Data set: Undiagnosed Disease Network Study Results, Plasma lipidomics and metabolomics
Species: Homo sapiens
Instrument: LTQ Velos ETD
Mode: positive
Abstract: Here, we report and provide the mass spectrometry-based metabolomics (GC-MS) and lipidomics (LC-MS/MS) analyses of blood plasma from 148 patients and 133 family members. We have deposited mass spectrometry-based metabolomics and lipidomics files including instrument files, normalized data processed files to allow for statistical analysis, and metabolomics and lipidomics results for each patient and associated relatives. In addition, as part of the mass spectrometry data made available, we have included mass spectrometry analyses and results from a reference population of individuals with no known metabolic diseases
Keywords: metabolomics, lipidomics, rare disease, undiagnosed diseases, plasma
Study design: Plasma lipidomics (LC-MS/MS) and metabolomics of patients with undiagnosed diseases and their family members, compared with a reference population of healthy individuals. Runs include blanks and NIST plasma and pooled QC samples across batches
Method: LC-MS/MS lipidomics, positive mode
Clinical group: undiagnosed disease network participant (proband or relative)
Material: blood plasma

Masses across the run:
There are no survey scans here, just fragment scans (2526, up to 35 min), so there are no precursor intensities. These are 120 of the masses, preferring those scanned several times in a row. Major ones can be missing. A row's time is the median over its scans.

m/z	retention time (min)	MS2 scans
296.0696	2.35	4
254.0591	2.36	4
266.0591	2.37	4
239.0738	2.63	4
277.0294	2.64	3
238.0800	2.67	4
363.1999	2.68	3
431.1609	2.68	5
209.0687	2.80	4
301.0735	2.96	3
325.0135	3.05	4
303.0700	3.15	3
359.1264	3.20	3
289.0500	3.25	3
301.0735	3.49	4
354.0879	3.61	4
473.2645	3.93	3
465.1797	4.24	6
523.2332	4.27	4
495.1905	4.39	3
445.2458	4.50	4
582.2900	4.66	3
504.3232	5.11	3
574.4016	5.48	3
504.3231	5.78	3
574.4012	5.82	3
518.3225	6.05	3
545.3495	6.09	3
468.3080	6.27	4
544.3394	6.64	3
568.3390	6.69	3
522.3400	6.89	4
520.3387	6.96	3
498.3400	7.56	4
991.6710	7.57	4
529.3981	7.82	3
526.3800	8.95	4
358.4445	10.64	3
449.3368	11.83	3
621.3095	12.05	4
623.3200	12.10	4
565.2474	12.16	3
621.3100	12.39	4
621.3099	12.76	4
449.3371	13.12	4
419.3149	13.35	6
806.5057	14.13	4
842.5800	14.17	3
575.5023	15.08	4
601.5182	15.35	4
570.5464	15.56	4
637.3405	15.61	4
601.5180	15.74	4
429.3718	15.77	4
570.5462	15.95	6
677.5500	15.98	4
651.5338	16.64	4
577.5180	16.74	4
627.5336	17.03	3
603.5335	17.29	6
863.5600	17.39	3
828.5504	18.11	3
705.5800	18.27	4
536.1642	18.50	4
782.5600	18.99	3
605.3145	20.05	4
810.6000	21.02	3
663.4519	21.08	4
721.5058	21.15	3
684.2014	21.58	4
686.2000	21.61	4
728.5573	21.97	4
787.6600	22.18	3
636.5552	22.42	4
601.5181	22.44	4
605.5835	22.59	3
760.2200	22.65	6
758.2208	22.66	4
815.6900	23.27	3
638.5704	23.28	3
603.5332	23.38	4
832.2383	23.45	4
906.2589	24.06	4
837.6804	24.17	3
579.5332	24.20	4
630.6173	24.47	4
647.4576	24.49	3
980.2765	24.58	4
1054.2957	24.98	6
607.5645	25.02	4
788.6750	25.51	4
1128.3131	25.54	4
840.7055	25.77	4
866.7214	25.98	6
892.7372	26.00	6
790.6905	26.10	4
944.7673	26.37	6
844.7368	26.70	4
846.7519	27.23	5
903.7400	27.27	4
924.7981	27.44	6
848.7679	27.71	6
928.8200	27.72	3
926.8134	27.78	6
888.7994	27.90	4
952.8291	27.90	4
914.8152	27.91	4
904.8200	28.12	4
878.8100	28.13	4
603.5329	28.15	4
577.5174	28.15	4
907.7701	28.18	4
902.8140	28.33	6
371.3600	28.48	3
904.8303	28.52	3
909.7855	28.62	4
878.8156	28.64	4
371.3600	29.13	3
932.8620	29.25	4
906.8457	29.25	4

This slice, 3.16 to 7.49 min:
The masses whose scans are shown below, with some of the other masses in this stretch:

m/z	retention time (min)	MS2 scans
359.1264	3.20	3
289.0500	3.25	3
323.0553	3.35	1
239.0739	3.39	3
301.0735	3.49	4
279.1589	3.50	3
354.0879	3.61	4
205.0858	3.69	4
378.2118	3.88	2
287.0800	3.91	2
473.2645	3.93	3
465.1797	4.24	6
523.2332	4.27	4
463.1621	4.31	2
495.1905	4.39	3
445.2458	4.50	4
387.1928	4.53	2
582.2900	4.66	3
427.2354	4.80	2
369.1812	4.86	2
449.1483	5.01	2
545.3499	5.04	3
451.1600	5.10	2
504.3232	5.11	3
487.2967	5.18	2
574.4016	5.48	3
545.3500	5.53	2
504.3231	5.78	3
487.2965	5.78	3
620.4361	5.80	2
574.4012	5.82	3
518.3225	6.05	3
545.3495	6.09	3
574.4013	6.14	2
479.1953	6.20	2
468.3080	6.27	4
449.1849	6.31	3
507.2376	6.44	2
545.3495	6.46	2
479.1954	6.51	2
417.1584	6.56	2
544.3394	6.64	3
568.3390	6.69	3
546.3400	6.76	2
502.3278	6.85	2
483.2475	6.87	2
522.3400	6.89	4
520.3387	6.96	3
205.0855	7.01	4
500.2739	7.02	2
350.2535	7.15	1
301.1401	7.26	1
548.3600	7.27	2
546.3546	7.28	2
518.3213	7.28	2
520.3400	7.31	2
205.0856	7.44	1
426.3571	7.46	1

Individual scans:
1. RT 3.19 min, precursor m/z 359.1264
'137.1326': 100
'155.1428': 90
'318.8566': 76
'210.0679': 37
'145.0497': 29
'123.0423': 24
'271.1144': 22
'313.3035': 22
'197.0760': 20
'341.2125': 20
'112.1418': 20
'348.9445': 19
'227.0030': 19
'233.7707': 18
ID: Fragments with one fitting formula: 155.1428 C10H19O+, 137.1326 C10H17+.

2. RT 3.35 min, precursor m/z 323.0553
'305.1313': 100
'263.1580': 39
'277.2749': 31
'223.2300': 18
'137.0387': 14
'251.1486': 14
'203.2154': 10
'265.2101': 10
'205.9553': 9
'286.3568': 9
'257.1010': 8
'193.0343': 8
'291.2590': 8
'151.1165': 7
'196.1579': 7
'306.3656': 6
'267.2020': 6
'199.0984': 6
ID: Ion formula probably C16H13ClN2NaO2+. This ion alone may not settle the call. Some main peaks are unassigned, so the spectrum may be mixed.

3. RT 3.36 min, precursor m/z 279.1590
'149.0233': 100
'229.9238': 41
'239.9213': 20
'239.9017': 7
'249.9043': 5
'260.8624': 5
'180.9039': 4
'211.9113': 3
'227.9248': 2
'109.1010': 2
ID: [M+H]+ of C16H22O4; probably Dibutyl phthalate, CCCCOC(=O)c1ccccc1C(=O)OCCCC or a near isomer.

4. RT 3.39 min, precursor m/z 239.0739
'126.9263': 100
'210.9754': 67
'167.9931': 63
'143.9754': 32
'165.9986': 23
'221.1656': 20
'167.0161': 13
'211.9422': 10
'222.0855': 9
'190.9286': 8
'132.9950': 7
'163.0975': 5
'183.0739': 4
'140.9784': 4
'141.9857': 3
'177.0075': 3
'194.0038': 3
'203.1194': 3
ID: Ion formula C10H9F2N4O+; adduct and structure open. A better scan would help confirm this. Some main peaks are unassigned, so the spectrum may be mixed.

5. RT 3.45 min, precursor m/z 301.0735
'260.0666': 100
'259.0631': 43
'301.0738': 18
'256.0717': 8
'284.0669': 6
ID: Losses from the precursor: C2H2O to 259.0631. [M+H]+ of C16H13ClN2O2, probably Clobazam, CN1C(=O)CC(=O)N(c2ccccc2)c2cc(Cl)ccc21.

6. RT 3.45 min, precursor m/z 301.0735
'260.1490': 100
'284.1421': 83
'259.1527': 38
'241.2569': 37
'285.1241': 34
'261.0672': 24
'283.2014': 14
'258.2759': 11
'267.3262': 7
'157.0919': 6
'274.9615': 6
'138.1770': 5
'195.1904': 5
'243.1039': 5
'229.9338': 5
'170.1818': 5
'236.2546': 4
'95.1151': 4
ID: Ion formula probably C16H14ClN2O2+. A better scan would help confirm this. Some main peaks are unassigned, so the spectrum may be mixed.

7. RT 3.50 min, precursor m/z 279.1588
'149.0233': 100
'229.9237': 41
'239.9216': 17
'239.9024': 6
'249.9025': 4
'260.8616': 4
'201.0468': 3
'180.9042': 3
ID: [M+H]+ of C16H22O4; probably Dibutyl phthalate, CCCCOC(=O)c1ccccc1C(=O)OCCCC or a near isomer.

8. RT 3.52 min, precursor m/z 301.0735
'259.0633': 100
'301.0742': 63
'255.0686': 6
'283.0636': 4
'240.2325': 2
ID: Losses from the precursor: C2H2O to 259.0633. Peaks explained: 259.0633 C14H12ClN2O+, 255.0686 C15H12ClN2+. [M+H]+ of C16H13ClN2O2, probably Clobazam, CN1C(=O)CC(=O)N(c2ccccc2)c2cc(Cl)ccc21.
Possible structures for C16H13ClN2O2 [M+H]+ (probability): Clobazam, CN1C(=O)CC(=O)N(c2ccccc2)c2cc(Cl)ccc21 0.83; not listed 0.17

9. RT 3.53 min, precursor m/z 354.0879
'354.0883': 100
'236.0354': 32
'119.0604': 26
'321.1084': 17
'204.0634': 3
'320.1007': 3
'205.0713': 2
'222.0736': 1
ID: Losses from the precursor: H2S to 320.1007. Fragments: 236.0354 C9H9F3NOS+, 119.0604 C7H7N2+. [M+H]+ of C16H14F3N3OS, probably Cc1c(OCC(F)(F)F)ccnc1CSc1nc2ccccc2[nH]1. Class: Benzimidazoles.
Possible structures for C16H14F3N3OS [M+H]+ (probability): Cc1c(OCC(F)(F)F)ccnc1CSc1nc2ccccc2[nH]1 0.81; not listed 0.19

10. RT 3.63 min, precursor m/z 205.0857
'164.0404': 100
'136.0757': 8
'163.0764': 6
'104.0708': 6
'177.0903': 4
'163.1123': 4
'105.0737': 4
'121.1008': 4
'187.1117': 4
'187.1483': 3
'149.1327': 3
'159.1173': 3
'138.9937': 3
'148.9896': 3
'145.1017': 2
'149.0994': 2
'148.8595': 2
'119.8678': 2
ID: Fragments with one fitting formula: 136.0757 C8H10NO+.

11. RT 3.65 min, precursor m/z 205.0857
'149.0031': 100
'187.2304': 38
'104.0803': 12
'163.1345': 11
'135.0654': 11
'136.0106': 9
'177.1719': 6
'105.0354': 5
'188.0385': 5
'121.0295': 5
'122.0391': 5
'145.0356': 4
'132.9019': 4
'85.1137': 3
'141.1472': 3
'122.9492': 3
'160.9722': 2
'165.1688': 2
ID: Ion formula probably C12H13O3+. A better scan would help confirm this. Some main peaks are unassigned, so the spectrum may be mixed.

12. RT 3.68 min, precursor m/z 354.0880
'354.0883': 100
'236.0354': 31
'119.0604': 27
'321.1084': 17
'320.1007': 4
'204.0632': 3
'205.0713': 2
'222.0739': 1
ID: Losses from the precursor: H2S to 320.1007. Assigned product ions: 320.1007 C16H13F3N3O+, 236.0354 C9H9F3NOS+, 119.0604 C7H7N2+. [M+H]+ of C16H14F3N3OS, probably Cc1c(OCC(F)(F)F)ccnc1CSc1nc2ccccc2[nH]1. Class: Benzimidazoles.
Possible structures for C16H14F3N3OS [M+H]+ (probability): Cc1c(OCC(F)(F)F)ccnc1CSc1nc2ccccc2[nH]1 0.81; not listed 0.19

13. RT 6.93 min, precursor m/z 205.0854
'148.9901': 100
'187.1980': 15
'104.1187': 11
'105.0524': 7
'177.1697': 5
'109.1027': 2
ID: Ion formula probably C12H13O3+. A better scan would help confirm this. Some main peaks are unassigned, so the spectrum may be mixed.

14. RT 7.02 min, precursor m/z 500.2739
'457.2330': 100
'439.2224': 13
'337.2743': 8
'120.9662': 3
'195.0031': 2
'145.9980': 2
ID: Peaks explained: 457.2330 C21H39NaO7P+, 439.2224 C21H37NaO6P+, 337.2743 C21H37O3+. A weak lead: LPE 18:2, C23H44NO7P, [M+Na]+.

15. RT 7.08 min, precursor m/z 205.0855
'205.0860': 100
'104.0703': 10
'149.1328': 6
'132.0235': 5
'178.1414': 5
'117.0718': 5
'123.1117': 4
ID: Ion formula probably C12H13O3+. A better scan would help confirm this.

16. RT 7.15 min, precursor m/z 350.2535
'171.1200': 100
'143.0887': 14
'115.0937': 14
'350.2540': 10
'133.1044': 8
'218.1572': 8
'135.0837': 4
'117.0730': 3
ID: Candidate ion formulas, none certain: C18H40NOS2+, score 0.12.

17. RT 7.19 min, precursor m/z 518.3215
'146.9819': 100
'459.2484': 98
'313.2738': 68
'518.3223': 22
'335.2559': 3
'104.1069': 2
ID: Losses from the precursor: C3H9N to 459.2484. A weak lead: LPC 16:0, C24H50NO7P, [M+Na]+.

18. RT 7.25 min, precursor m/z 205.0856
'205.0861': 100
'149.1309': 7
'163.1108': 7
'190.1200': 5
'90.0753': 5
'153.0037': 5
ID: Ion formula probably C12H13O3+.

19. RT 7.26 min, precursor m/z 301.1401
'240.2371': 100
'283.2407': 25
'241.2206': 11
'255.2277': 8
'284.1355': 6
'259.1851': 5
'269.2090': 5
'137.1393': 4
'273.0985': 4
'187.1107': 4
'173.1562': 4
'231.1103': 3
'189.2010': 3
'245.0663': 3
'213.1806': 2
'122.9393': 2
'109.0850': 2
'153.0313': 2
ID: Ion formula C16H22NaO4+; adduct and structure open. This ion alone may not settle the call. Some main peaks are unassigned, so the spectrum may be mixed.

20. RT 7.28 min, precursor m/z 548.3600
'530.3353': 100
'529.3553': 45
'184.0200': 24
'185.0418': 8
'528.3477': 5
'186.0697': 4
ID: Ion formula probably C28H53NO7P+. The selected precursor is its M+2 isotope peak.

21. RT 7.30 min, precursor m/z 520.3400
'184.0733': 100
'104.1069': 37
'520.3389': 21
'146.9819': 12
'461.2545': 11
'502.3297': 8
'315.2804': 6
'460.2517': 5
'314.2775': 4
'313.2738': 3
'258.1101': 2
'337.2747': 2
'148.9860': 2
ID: Fragment formulas: 502.3297 C26H49NO6P+, 184.0733 C5H15NO4P+, 104.1069 C5H14NO+. A weak lead: LPC 18:2, C26H50NO7P, [M+H]+.

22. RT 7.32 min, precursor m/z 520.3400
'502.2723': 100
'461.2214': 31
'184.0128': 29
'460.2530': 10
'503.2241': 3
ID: Ion formula C26H51NO7P+; adduct and structure open. A better scan would help confirm this. Some main peaks are unassigned, so the spectrum may be mixed.

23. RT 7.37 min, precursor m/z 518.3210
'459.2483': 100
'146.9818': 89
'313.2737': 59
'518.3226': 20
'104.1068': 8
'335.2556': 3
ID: Losses from the precursor: C3H9N to 459.2483. Fragments: 459.2483 C21H41NaO7P+, 146.9818 C2H5NaO4P+. A weak lead: LPC 16:0, C24H50NO7P, [M+Na]+.

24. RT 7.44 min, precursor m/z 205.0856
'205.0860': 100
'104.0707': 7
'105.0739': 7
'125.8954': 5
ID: Ion formula probably C12H13O3+. A better scan would help confirm this.

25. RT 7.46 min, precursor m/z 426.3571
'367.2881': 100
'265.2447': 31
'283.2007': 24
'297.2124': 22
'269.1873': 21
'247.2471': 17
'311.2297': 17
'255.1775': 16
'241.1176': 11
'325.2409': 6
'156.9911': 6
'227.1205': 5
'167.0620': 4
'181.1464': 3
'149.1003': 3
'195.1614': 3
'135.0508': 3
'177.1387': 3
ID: Ion formula C25H48NO4+; adduct and structure open. A better scan would help confirm this. Some main peaks are unassigned, so the spectrum may be mixed.

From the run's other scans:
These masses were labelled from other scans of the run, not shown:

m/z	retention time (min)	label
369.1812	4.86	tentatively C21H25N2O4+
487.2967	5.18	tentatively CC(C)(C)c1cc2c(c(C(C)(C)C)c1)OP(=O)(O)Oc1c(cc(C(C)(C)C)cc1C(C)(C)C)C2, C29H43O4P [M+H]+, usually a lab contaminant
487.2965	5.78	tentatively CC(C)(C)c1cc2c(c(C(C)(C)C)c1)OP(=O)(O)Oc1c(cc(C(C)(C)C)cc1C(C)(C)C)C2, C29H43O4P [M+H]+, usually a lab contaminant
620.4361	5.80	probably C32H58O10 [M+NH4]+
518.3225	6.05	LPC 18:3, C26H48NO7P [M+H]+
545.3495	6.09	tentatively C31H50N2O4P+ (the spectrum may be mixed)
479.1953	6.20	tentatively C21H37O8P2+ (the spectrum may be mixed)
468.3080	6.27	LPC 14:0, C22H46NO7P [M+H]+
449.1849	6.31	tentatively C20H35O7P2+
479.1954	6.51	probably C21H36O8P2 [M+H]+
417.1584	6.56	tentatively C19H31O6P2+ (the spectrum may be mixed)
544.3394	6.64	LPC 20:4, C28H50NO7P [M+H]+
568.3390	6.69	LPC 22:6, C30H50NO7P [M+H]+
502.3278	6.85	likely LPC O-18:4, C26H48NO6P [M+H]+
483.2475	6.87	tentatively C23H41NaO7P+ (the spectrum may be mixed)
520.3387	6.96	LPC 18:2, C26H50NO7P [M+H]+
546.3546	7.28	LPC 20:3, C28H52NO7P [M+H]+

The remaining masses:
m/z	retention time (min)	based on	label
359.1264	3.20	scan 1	not assigned
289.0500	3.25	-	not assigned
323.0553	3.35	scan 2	tentatively C16H13ClN2NaO2+ (the spectrum may be mixed)
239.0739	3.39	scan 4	probably C10H9F2N4O+ (the spectrum may be mixed)
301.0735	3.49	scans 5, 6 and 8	likely Clobazam, C16H13ClN2O2 [M+H]+
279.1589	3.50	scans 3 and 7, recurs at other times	likely Dibutyl phthalate or an isomer, C16H22O4 [M+H]+, usually a lab contaminant (perhaps background, or a peak's tail)
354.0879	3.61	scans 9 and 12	likely Cc1c(OCC(F)(F)F)ccnc1CSc1nc2ccccc2[nH]1, C16H14F3N3OS [M+H]+
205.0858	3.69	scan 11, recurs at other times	tentatively C12H13O3+ (the spectrum may be mixed) (perhaps background, or a peak's tail)
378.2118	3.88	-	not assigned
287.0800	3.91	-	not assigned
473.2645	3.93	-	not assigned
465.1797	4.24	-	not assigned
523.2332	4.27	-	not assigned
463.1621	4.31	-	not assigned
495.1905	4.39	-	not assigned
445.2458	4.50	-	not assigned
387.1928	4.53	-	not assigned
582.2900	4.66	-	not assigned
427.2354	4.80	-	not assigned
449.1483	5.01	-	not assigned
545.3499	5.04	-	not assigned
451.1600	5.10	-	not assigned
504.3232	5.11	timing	probably [M+NH4]+ of the molecule that gives 487.2967 (C29H43O4P), usually a lab contaminant
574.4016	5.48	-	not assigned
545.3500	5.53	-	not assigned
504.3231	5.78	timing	probably [M+NH4]+ of the molecule that gives 487.2965 (C29H43O4P), usually a lab contaminant
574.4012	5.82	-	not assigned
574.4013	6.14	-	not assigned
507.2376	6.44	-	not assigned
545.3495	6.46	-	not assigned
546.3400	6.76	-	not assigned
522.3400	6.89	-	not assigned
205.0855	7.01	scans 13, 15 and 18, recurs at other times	tentatively C12H13O3+ (the spectrum may be mixed) (perhaps background, or a peak's tail)
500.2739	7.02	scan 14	tentatively LPE 18:2, C23H44NO7P [M+Na]+
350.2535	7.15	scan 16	not assigned
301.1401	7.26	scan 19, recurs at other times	probably C16H22NaO4+ (the spectrum may be mixed) (perhaps background, or a peak's tail)
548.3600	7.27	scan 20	perhaps an isotope peak of C28H53NO7P+
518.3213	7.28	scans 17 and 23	tentatively LPC 16:0, C24H50NO7P [M+Na]+
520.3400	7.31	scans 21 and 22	tentatively LPC 18:2, C26H50NO7P [M+H]+
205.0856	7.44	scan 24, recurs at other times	tentatively C12H13O3+ (perhaps background, or a peak's tail)
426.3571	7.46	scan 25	probably C25H48NO4+ (the spectrum may be mixed)

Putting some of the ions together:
- At 5.18 min, 2 masses probably come from one molecule, tentatively CC(C)(C)c1cc2c(c(C(C)(C)C)c1)OP(=O)(O)Oc1c(cc(C(C)(C)C)cc1C(C)(C)C)C2 (C29H43O4P), usually a lab contaminant: 487.2967 [M+H]+ and 504.3232 [M+NH4]+.
- At 5.78 min, 2 masses probably come from one molecule, tentatively CC(C)(C)c1cc2c(c(C(C)(C)C)c1)OP(=O)(O)Oc1c(cc(C(C)(C)C)cc1C(C)(C)C)C2 (C29H43O4P), usually a lab contaminant: 487.2965 [M+H]+ and 504.3231 [M+NH4]+.